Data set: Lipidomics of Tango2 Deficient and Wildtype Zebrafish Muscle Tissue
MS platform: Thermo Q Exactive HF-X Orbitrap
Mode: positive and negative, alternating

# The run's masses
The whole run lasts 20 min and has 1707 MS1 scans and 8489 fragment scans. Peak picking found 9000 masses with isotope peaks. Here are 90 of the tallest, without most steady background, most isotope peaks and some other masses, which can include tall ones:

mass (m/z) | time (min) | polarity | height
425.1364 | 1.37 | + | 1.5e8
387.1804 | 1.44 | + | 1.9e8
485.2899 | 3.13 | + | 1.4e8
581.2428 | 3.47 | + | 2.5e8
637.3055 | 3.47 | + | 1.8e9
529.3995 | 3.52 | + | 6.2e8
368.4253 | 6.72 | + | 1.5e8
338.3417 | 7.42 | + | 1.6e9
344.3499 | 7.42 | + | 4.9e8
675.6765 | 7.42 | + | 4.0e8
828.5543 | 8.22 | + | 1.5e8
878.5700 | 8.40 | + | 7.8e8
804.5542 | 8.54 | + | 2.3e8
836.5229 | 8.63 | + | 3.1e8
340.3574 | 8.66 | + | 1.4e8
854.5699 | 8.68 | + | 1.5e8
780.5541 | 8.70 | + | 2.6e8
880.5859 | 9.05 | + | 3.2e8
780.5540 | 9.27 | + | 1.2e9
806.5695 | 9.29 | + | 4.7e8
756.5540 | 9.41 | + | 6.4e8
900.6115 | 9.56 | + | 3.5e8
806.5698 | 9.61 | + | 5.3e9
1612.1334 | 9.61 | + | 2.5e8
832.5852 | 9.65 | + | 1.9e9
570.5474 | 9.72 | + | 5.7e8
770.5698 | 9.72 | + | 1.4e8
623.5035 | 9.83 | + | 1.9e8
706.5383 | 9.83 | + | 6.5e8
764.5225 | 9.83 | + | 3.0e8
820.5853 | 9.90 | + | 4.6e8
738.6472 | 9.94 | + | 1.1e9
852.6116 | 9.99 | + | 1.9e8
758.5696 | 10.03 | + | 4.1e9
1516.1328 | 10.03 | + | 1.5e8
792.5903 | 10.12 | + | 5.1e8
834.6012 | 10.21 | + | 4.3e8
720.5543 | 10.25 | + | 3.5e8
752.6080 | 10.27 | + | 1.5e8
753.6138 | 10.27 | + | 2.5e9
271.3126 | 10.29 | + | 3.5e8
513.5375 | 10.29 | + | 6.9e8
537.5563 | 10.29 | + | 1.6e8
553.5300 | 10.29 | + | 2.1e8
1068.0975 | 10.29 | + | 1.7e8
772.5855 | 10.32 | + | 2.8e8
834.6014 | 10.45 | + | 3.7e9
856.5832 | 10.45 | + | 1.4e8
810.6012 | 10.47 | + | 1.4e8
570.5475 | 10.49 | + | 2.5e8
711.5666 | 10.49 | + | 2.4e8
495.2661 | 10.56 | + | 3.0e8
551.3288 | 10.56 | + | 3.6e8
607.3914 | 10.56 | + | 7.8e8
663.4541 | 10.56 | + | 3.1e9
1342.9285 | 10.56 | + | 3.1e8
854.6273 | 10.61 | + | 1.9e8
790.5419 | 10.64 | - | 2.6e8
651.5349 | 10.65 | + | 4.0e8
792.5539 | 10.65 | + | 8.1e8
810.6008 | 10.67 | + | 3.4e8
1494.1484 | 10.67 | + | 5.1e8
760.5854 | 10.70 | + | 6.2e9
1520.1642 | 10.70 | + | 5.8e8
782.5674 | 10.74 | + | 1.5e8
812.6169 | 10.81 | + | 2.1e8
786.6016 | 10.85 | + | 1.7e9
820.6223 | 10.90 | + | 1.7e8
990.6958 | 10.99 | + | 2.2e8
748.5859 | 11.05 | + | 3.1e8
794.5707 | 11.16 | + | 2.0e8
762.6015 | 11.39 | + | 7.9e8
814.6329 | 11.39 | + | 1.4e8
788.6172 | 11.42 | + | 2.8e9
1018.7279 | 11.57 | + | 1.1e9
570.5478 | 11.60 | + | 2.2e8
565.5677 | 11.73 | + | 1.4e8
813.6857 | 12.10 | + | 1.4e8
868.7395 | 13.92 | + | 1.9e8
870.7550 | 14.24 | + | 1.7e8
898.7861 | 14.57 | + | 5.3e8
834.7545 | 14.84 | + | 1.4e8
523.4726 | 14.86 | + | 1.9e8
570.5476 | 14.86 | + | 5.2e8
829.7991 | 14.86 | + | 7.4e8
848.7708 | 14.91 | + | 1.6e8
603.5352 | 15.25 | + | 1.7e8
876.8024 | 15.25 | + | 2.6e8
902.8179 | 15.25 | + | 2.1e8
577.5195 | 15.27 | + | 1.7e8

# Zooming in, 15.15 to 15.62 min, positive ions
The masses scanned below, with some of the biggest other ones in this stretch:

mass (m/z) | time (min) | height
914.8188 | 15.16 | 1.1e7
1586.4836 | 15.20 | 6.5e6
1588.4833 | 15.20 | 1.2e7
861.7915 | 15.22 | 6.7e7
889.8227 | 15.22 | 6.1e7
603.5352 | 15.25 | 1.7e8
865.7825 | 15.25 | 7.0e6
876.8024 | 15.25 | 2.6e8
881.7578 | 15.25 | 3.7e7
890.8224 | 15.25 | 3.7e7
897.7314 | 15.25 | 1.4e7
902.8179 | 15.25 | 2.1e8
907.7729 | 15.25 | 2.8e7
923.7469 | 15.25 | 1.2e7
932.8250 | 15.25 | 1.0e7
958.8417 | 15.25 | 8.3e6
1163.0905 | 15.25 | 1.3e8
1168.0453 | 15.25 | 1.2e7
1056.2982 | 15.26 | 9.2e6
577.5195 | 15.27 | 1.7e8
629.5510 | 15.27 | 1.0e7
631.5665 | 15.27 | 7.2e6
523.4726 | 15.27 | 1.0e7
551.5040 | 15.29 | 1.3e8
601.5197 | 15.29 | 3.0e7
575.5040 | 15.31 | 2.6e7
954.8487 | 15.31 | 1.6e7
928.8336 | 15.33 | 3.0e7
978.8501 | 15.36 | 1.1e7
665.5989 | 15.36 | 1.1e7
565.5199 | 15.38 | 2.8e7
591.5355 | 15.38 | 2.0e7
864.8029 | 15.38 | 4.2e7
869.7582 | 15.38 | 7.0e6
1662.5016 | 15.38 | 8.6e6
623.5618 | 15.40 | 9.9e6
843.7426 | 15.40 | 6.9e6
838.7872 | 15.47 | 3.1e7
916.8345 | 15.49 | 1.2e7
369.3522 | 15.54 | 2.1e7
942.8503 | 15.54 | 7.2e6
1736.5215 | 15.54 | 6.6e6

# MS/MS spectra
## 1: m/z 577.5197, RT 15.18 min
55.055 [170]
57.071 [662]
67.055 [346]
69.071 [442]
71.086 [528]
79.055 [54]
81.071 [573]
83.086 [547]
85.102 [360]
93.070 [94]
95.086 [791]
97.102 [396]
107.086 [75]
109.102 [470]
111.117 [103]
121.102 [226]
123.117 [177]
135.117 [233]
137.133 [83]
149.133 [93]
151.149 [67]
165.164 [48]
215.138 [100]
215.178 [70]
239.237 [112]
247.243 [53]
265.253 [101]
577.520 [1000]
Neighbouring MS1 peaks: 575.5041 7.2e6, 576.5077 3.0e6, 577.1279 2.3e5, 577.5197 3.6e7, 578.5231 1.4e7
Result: The ion is C37H69O4+.
Fragment ions: 55.055 C4H7+; 57.071 C4H9+; 67.055 C5H7+; 69.071 C5H9+; 71.086 C5H11+; 79.055 C6H7+; 81.071 C6H9+; 83.086 C6H11+; 85.102 C6H13+; 93.070 C7H9+; 95.086 C7H11+; 97.102 C7H13+; 107.086 C8H11+; 109.102 C8H13+; 111.117 C8H15+; 121.102 C9H13+; 123.117 C9H15+; 135.117 C10H15+; 137.133 C10H17+; 149.133 C11H17+; 151.149 C11H19+; 165.164 C12H21+; 247.243 C18H31+; 265.253 C18H33O+; 577.520 C37H69O4+ precursor

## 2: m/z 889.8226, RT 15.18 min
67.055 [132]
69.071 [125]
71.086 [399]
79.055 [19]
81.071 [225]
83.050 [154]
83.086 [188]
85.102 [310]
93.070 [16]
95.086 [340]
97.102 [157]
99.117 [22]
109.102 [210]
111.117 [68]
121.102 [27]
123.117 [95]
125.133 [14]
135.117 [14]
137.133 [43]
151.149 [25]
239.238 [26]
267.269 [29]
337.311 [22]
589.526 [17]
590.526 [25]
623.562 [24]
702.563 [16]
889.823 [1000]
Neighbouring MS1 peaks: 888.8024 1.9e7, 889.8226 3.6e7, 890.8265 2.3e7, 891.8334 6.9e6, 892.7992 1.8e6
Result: Fragments with one fitting formula: 151.149 C11H19+, 137.133 C10H17+, 123.117 C9H15+, 121.102 C9H13+, 111.117 C8H15+, 109.102 C8H13+, 99.117 C7H15+, 97.102 C7H13+, 95.086 C7H11+, 85.102 C6H13+, 83.086 C6H11+, 83.050 C5H7O+, 81.071 C6H9+, 71.086 C5H11+, 69.071 C5H9+, 67.055 C5H7+.

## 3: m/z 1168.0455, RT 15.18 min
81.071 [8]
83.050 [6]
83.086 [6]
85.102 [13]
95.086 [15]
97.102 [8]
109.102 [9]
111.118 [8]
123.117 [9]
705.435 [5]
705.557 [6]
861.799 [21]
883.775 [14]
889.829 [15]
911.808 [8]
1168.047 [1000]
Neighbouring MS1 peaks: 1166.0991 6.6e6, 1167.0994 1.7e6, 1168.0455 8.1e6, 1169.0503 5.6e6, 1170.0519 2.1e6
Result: Ion C73H140NaO8+, likely [M+Na]+ of C73H140O8; structure open. This ion alone may not settle the call.
Fragment ions: 81.071 C6H9+; 83.050 C5H7O+; 83.086 C6H11+; 85.102 C6H13+; 95.086 C7H11+; 97.102 C7H13+; 109.102 C8H13+; 111.118 C8H15+; 123.117 C9H15+; 883.775 C55H104NaO6+; 889.829 C57H109O6+; 911.808 C57H108NaO6+; 1168.047 C73H140NaO8+ precursor

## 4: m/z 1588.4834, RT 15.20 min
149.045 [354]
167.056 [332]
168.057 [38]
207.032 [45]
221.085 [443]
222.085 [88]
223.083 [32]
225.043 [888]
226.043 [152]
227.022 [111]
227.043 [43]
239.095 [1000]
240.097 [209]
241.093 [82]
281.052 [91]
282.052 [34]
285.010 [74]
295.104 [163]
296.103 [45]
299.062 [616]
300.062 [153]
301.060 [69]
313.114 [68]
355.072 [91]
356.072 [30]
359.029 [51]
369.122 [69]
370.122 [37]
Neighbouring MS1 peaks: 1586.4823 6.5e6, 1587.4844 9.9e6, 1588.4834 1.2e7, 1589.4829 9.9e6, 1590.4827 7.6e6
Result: Likely siloxane background ion.

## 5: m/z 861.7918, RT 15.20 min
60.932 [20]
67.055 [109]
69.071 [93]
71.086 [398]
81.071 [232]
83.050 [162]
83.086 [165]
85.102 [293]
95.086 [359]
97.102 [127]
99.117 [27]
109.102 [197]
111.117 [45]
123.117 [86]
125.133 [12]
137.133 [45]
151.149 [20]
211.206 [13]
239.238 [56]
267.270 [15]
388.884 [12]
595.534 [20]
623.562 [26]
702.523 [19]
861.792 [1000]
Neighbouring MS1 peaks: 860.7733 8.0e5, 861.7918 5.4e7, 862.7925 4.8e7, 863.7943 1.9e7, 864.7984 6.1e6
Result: Ion C55H105O6+, likely [M+H]+ of C55H104O6; structure open.
Fragment ions: 67.055 C5H7+; 69.071 C5H9+; 71.086 C5H11+; 81.071 C6H9+; 83.050 C5H7O+; 83.086 C6H11+; 85.102 C6H13+; 95.086 C7H11+; 97.102 C7H13+; 99.117 C7H15+; 109.102 C8H13+; 111.117 C8H15+; 123.117 C9H15+; 137.133 C10H17+; 151.149 C11H19+; 239.238 C16H31O+; 595.534 C37H71O5+; 623.562 C39H75O5+; 861.792 C55H105O6+ precursor

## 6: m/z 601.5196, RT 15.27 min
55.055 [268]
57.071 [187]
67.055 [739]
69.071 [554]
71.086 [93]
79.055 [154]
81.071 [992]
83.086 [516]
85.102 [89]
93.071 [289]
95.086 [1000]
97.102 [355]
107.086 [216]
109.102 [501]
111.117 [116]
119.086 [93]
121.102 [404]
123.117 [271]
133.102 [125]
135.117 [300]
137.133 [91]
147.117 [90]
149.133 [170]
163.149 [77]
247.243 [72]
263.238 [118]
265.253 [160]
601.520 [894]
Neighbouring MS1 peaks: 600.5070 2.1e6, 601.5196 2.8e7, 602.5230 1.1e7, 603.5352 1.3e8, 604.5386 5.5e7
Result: The ion is C39H69O4+. Likely class: Glycerolipids.
Fragment ions: 55.055 C4H7+; 57.071 C4H9+; 67.055 C5H7+; 69.071 C5H9+; 71.086 C5H11+; 79.055 C6H7+; 81.071 C6H9+; 83.086 C6H11+; 85.102 C6H13+; 93.071 C7H9+; 95.086 C7H11+; 97.102 C7H13+; 107.086 C8H11+; 109.102 C8H13+; 111.117 C8H15+; 119.086 C9H11+; 121.102 C9H13+; 123.117 C9H15+; 133.102 C10H13+; 135.117 C10H15+; 137.133 C10H17+; 147.117 C11H15+; 149.133 C11H17+; 163.149 C12H19+; 247.243 C18H31+; 263.238 C18H31O+; 265.253 C18H33O+; 601.520 C39H69O4+ precursor

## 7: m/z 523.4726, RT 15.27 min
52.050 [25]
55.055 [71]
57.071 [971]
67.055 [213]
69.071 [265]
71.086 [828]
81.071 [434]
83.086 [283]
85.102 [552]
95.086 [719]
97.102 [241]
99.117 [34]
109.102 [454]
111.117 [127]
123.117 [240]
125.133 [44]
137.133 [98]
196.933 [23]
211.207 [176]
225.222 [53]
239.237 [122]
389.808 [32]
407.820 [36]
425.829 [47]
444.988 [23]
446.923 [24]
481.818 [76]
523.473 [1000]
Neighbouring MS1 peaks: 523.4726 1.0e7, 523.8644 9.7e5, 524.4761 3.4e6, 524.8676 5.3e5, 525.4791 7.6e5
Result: The ion is C33H63O4+. Likely class: Glycerolipids.
Fragment ions: 55.055 C4H7+; 57.071 C4H9+; 67.055 C5H7+; 69.071 C5H9+; 71.086 C5H11+; 81.071 C6H9+; 83.086 C6H11+; 85.102 C6H13+; 95.086 C7H11+; 97.102 C7H13+; 109.102 C8H13+; 111.117 C8H15+; 123.117 C9H15+; 125.133 C9H17+; 137.133 C10H17+; 211.207 C14H27O+; 225.222 C15H29O+; 523.473 C33H63O4+ precursor

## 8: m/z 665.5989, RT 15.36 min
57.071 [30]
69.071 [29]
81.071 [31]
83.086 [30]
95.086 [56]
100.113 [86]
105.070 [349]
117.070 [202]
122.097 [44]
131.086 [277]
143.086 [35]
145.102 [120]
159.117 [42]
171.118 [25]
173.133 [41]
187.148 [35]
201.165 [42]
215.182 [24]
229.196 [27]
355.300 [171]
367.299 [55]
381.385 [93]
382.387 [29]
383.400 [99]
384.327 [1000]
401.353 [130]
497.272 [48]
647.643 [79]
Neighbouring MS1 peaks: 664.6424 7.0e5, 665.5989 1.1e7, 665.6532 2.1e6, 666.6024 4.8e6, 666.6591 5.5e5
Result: Ion formula probably C44H77N2O2+.
Fragment ions: 95.086 C7H11+; 100.113 C6H14N+; 105.070 C8H9+; 117.070 C9H9+; 122.097 C8H12N+; 131.086 C10H11+; 145.102 C11H13+; 159.117 C12H15+; 173.133 C13H17+; 201.165 C15H21+; 355.300 C25H39O+; 381.385 C24H49N2O+; 383.400 C24H51N2O+; 384.327 C26H42NO+; 401.353 C26H45N2O+
Chance of each structure for C44H76N2O2 [M+H]+: CCCCCCCCC=CCCCCCCCC(=O)NCc1cccc(CNC(=O)CCCCCCCC=CCCCCCCCC)c1 (0.08); CCCCCCCCC=CCCCCCCCC(=O)NCc1ccc(CNC(=O)CCCCCCCC=CCCCCCCCC)cc1 (0.05); other (0.87)

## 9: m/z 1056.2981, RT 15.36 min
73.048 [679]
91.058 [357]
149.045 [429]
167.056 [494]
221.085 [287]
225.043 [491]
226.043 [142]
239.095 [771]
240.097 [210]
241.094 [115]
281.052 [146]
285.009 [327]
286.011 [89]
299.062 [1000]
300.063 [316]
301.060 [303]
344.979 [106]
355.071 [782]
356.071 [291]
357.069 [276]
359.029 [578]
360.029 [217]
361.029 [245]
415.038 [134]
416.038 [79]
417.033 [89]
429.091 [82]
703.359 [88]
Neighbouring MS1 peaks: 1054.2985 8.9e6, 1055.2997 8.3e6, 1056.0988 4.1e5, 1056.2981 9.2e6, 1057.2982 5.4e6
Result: Fragments with one fitting formula: 149.045 C5H9O5+.

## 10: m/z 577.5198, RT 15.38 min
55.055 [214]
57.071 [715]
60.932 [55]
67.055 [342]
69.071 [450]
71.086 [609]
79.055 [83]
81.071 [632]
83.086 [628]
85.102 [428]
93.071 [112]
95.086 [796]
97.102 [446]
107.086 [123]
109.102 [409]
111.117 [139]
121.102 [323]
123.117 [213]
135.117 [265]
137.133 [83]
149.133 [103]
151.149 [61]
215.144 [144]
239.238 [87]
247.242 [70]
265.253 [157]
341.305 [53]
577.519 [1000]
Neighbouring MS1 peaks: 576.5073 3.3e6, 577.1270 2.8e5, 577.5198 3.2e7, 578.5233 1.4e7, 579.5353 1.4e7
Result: The ion is C37H69O4+.
Fragment ions: 55.055 C4H7+; 57.071 C4H9+; 67.055 C5H7+; 69.071 C5H9+; 71.086 C5H11+; 79.055 C6H7+; 81.071 C6H9+; 83.086 C6H11+; 85.102 C6H13+; 93.071 C7H9+; 95.086 C7H11+; 97.102 C7H13+; 107.086 C8H11+; 109.102 C8H13+; 111.117 C8H15+; 121.102 C9H13+; 123.117 C9H15+; 135.117 C10H15+; 137.133 C10H17+; 149.133 C11H17+; 151.149 C11H19+; 215.144 C15H19O+; 239.238 C16H31O+; 247.242 C18H31+; 265.253 C18H33O+; 577.519 C37H69O4+ precursor

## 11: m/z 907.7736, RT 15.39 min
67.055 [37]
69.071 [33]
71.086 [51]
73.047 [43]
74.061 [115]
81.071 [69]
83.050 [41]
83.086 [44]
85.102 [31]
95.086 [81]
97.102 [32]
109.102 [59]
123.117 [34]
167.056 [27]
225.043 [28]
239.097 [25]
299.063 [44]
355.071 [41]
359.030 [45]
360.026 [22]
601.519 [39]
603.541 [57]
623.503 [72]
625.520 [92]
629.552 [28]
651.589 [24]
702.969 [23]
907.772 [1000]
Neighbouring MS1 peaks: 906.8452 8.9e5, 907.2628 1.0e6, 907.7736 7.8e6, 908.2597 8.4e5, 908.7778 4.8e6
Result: The ion is C57H104NaO6+. Likely class: Glycerolipids.
Fragment ions: 67.055 C5H7+; 69.071 C5H9+; 71.086 C5H11+; 81.071 C6H9+; 83.050 C5H7O+; 83.086 C6H11+; 85.102 C6H13+; 95.086 C7H11+; 97.102 C7H13+; 109.102 C8H13+; 123.117 C9H15+; 167.056 C5H11O6+; 601.519 C37H70NaO4+; 623.503 C39H68NaO4+; 907.772 C57H104NaO6+ precursor

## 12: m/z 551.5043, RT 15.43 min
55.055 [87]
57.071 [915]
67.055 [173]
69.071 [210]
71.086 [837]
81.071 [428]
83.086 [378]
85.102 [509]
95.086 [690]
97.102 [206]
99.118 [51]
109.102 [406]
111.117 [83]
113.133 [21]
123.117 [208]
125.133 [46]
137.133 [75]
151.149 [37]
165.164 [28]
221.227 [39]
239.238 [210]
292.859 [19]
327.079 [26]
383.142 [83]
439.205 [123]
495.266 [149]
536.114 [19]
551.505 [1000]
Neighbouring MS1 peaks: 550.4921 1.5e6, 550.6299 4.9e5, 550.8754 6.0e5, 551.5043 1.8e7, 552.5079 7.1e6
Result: The ion is C35H67O4+.
Fragment ions: 55.055 C4H7+; 57.071 C4H9+; 67.055 C5H7+; 69.071 C5H9+; 71.086 C5H11+; 81.071 C6H9+; 83.086 C6H11+; 85.102 C6H13+; 95.086 C7H11+; 97.102 C7H13+; 99.118 C7H15+; 109.102 C8H13+; 111.117 C8H15+; 123.117 C9H15+; 125.133 C9H17+; 137.133 C10H17+; 151.149 C11H19+; 221.227 C16H29+; 239.238 C16H31O+; 551.505 C35H67O4+ precursor

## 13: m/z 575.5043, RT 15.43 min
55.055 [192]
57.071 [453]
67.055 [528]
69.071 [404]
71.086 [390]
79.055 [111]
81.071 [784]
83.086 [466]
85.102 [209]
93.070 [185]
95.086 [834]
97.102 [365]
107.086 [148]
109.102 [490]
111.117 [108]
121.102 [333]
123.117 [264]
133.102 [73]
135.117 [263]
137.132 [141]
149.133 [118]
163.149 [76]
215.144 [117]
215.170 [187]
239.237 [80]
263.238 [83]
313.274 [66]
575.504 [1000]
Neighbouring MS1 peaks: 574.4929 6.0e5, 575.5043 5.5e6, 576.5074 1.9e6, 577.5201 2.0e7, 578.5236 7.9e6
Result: Ion C37H67O4+, likely [M+H-H2O]+ of C37H68O5; structure open.
Fragment ions: 55.055 C4H7+; 57.071 C4H9+; 67.055 C5H7+; 69.071 C5H9+; 71.086 C5H11+; 79.055 C6H7+; 81.071 C6H9+; 83.086 C6H11+; 85.102 C6H13+; 93.070 C7H9+; 95.086 C7H11+; 97.102 C7H13+; 107.086 C8H11+; 109.102 C8H13+; 111.117 C8H15+; 121.102 C9H13+; 123.117 C9H15+; 133.102 C10H13+; 135.117 C10H15+; 137.132 C10H17+; 149.133 C11H17+; 163.149 C12H19+; 215.144 C15H19O+; 239.237 C16H31O+; 263.238 C18H31O+; 313.274 C19H37O3+; 575.504 C37H67O4+ precursor

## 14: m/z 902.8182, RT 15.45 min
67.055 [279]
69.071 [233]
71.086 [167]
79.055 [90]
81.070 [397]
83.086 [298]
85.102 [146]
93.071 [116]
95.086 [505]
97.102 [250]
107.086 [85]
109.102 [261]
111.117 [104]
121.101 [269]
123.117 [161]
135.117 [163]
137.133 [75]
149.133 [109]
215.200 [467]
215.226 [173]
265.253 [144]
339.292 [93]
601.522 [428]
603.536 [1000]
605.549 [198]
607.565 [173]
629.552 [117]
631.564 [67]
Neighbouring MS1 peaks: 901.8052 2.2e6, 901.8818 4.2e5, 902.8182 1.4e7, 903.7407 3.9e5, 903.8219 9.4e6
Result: Comes out with scan 11, and the two masses fit one molecule, C57H104O6, as [M+Na]+ there and [M+NH4]+ here. triacylglycerol; TG 54:3; C57H104O6; [M+NH4]+.
Fragment ions: 67.055 C5H7+; 69.071 C5H9+; 71.086 C5H11+; 79.055 C6H7+; 81.070 C6H9+; 83.086 C6H11+; 85.102 C6H13+; 93.071 C7H9+; 95.086 C7H11+; 97.102 C7H13+; 107.086 C8H11+; 109.102 C8H13+; 111.117 C8H15+; 121.101 C9H13+; 123.117 C9H15+; 135.117 C10H15+; 137.133 C10H17+; 149.133 C11H17+; 265.253 C18H33O+; 339.292 C21H39O3+; 601.522 C39H69O4+; 603.536 C39H71O4+; 629.552 C41H73O4+

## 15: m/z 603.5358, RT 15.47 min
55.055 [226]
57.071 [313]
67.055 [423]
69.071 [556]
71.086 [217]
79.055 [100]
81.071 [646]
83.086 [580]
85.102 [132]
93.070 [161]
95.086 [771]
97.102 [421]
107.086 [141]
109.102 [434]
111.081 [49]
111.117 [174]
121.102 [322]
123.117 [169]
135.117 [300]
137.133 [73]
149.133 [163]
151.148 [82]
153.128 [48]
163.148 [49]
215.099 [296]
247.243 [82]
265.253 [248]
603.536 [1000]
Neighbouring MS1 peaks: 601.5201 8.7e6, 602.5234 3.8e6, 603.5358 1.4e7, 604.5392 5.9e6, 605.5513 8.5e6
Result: Appears at about the same time as scan 14, which has this ion among its fragments, so it may be a piece formed before the scan. Without that clue: The ion is C39H71O4+. Likely class: Glycerolipids.
Fragment ions: 55.055 C4H7+; 57.071 C4H9+; 67.055 C5H7+; 69.071 C5H9+; 71.086 C5H11+; 79.055 C6H7+; 81.071 C6H9+; 83.086 C6H11+; 85.102 C6H13+; 93.070 C7H9+; 95.086 C7H11+; 97.102 C7H13+; 107.086 C8H11+; 109.102 C8H13+; 111.081 C7H11O+; 111.117 C8H15+; 121.102 C9H13+; 123.117 C9H15+; 135.117 C10H15+; 137.133 C10H17+; 149.133 C11H17+; 151.148 C11H19+; 153.128 C10H17O+; 163.148 C12H19+; 247.243 C18H31+; 265.253 C18H33O+; 603.536 C39H71O4+ precursor

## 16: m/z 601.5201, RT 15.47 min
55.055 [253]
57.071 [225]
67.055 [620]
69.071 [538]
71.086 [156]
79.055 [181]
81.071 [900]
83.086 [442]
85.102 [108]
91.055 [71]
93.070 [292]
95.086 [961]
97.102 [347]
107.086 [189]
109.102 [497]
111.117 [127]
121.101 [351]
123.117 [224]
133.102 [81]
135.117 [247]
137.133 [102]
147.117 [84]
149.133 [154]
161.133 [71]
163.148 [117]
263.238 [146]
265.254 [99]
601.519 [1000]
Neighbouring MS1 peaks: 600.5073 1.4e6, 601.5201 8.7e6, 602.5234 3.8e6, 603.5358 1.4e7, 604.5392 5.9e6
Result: The ion is C39H69O4+. Likely class: Glycerolipids.
Fragment ions: 55.055 C4H7+; 57.071 C4H9+; 67.055 C5H7+; 69.071 C5H9+; 71.086 C5H11+; 79.055 C6H7+; 81.071 C6H9+; 83.086 C6H11+; 85.102 C6H13+; 91.055 C7H7+; 93.070 C7H9+; 95.086 C7H11+; 97.102 C7H13+; 107.086 C8H11+; 109.102 C8H13+; 111.117 C8H15+; 121.101 C9H13+; 123.117 C9H15+; 133.102 C10H13+; 135.117 C10H15+; 137.133 C10H17+; 147.117 C11H15+; 149.133 C11H17+; 161.133 C12H17+; 163.148 C12H19+; 263.238 C18H31O+; 265.254 C18H33O+; 601.519 C39H69O4+ precursor

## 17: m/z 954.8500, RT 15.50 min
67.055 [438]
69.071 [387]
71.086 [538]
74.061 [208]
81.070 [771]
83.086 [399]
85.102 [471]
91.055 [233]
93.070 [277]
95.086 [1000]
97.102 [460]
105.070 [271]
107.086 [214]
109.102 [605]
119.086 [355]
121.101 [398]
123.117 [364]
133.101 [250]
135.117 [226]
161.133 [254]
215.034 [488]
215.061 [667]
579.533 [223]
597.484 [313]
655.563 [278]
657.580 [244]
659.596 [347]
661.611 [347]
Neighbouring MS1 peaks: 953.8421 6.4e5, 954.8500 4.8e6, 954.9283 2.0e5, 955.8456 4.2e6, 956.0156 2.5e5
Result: The ion is C61H112NO6+.
Fragment ions: 67.055 C5H7+; 69.071 C5H9+; 71.086 C5H11+; 81.070 C6H9+; 83.086 C6H11+; 85.102 C6H13+; 91.055 C7H7+; 93.070 C7H9+; 95.086 C7H11+; 97.102 C7H13+; 105.070 C8H9+; 107.086 C8H11+; 109.102 C8H13+; 119.086 C9H11+; 121.101 C9H13+; 123.117 C9H15+; 133.101 C10H13+; 135.117 C10H15+; 161.133 C12H17+; 215.034 C12H7O4+

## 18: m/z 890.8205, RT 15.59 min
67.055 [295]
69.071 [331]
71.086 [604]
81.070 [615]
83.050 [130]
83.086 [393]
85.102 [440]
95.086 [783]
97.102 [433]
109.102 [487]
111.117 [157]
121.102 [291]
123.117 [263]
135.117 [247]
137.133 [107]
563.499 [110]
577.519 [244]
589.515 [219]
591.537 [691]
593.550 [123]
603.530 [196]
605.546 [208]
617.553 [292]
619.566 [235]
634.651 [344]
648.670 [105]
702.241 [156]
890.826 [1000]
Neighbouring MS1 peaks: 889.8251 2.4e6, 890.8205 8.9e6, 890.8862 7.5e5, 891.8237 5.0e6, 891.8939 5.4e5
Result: The ion is C56H108NO6+.
Fragment ions: 67.055 C5H7+; 69.071 C5H9+; 71.086 C5H11+; 81.070 C6H9+; 83.050 C5H7O+; 83.086 C6H11+; 85.102 C6H13+; 95.086 C7H11+; 97.102 C7H13+; 109.102 C8H13+; 111.117 C8H15+; 121.102 C9H13+; 123.117 C9H15+; 135.117 C10H15+; 137.133 C10H17+; 591.537 C38H71O4+; 617.553 C40H73O4+; 634.651 C42H84NO2+; 648.670 C43H86NO2+; 890.826 C56H108NO6+ precursor

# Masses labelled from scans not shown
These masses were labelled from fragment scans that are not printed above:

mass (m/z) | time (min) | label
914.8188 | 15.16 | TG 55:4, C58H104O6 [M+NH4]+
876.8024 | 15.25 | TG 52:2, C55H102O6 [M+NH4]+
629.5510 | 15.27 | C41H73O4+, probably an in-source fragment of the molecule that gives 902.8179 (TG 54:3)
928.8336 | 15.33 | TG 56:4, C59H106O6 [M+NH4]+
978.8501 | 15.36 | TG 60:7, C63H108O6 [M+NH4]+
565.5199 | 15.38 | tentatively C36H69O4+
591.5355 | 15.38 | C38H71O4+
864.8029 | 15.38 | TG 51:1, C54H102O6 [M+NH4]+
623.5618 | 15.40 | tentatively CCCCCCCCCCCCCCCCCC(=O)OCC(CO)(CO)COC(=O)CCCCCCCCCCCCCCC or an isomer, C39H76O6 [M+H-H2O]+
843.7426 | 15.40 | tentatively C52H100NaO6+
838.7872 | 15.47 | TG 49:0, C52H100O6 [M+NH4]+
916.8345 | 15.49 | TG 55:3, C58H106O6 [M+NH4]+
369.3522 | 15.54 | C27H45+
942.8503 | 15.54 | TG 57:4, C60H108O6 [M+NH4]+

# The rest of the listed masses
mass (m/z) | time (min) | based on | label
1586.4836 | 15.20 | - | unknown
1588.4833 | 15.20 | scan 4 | probably a siloxane background ion
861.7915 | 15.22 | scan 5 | probably C55H104O6 [M+H]+
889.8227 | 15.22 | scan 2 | unknown
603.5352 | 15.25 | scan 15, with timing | C39H71O4+, probably an in-source fragment of the molecule that gives 902.8179 (TG 54:3)
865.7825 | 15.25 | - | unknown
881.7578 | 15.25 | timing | probably [M+Na]+ of the molecule that gives 876.8024 (TG 52:2)
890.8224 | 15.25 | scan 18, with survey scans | probably an isotope peak of 889.8227, and not the ion that its scan alone suggests
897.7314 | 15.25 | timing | probably [M+K]+ of the molecule that gives 876.8024 (TG 52:2)
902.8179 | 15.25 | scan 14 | TG 54:3, C57H104O6 [M+NH4]+
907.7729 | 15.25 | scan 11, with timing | probably [M+Na]+ of the molecule that gives 902.8179 (TG 54:3)
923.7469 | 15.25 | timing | probably [M+K]+ of the molecule that gives 902.8179 (TG 54:3)
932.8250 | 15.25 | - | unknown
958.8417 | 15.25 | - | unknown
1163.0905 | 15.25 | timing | probably [M+NH4]+ of the molecule that gives 1168.0453 (C73H140O8)
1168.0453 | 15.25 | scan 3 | probably C73H140O8 [M+Na]+
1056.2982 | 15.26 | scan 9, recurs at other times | unknown (perhaps background, or a peak's tail)
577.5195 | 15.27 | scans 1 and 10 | C37H69O4+
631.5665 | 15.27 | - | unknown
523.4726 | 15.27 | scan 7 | C33H63O4+
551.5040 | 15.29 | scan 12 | C35H67O4+
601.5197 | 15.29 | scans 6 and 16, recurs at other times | C39H69O4+ (perhaps background, or a peak's tail)
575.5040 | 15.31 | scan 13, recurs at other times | probably C37H68O5 [M+H-H2O]+ (perhaps background, or a peak's tail)
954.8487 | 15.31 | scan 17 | C61H112NO6+
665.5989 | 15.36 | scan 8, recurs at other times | tentatively C44H77N2O2+ (perhaps background, or a peak's tail)
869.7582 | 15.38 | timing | probably [M+Na]+ of the molecule that gives 864.8029 (TG 51:1)
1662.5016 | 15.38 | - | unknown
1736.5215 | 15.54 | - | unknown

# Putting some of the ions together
- At 15.25 min, 5 masses probably come from one molecule, TG 54:3 (C57H104O6): 902.8179 [M+NH4]+, 907.7729 [M+Na]+, 923.7469 [M+K]+, 603.5352 fragment and 629.5510 fragment.
- At 15.25 min, 3 masses probably come from one molecule, TG 52:2 (C55H102O6): 876.8024 [M+NH4]+, 881.7578 [M+Na]+ and 897.7314 [M+K]+.
- At 15.25 min, 2 masses probably come from one molecule, C73H140O8: 1168.0453 [M+Na]+ and 1163.0905 [M+NH4]+.
- At 15.38 min, 2 masses probably come from one molecule, TG 51:1 (C54H102O6): 864.8029 [M+NH4]+ and 869.7582 [M+Na]+.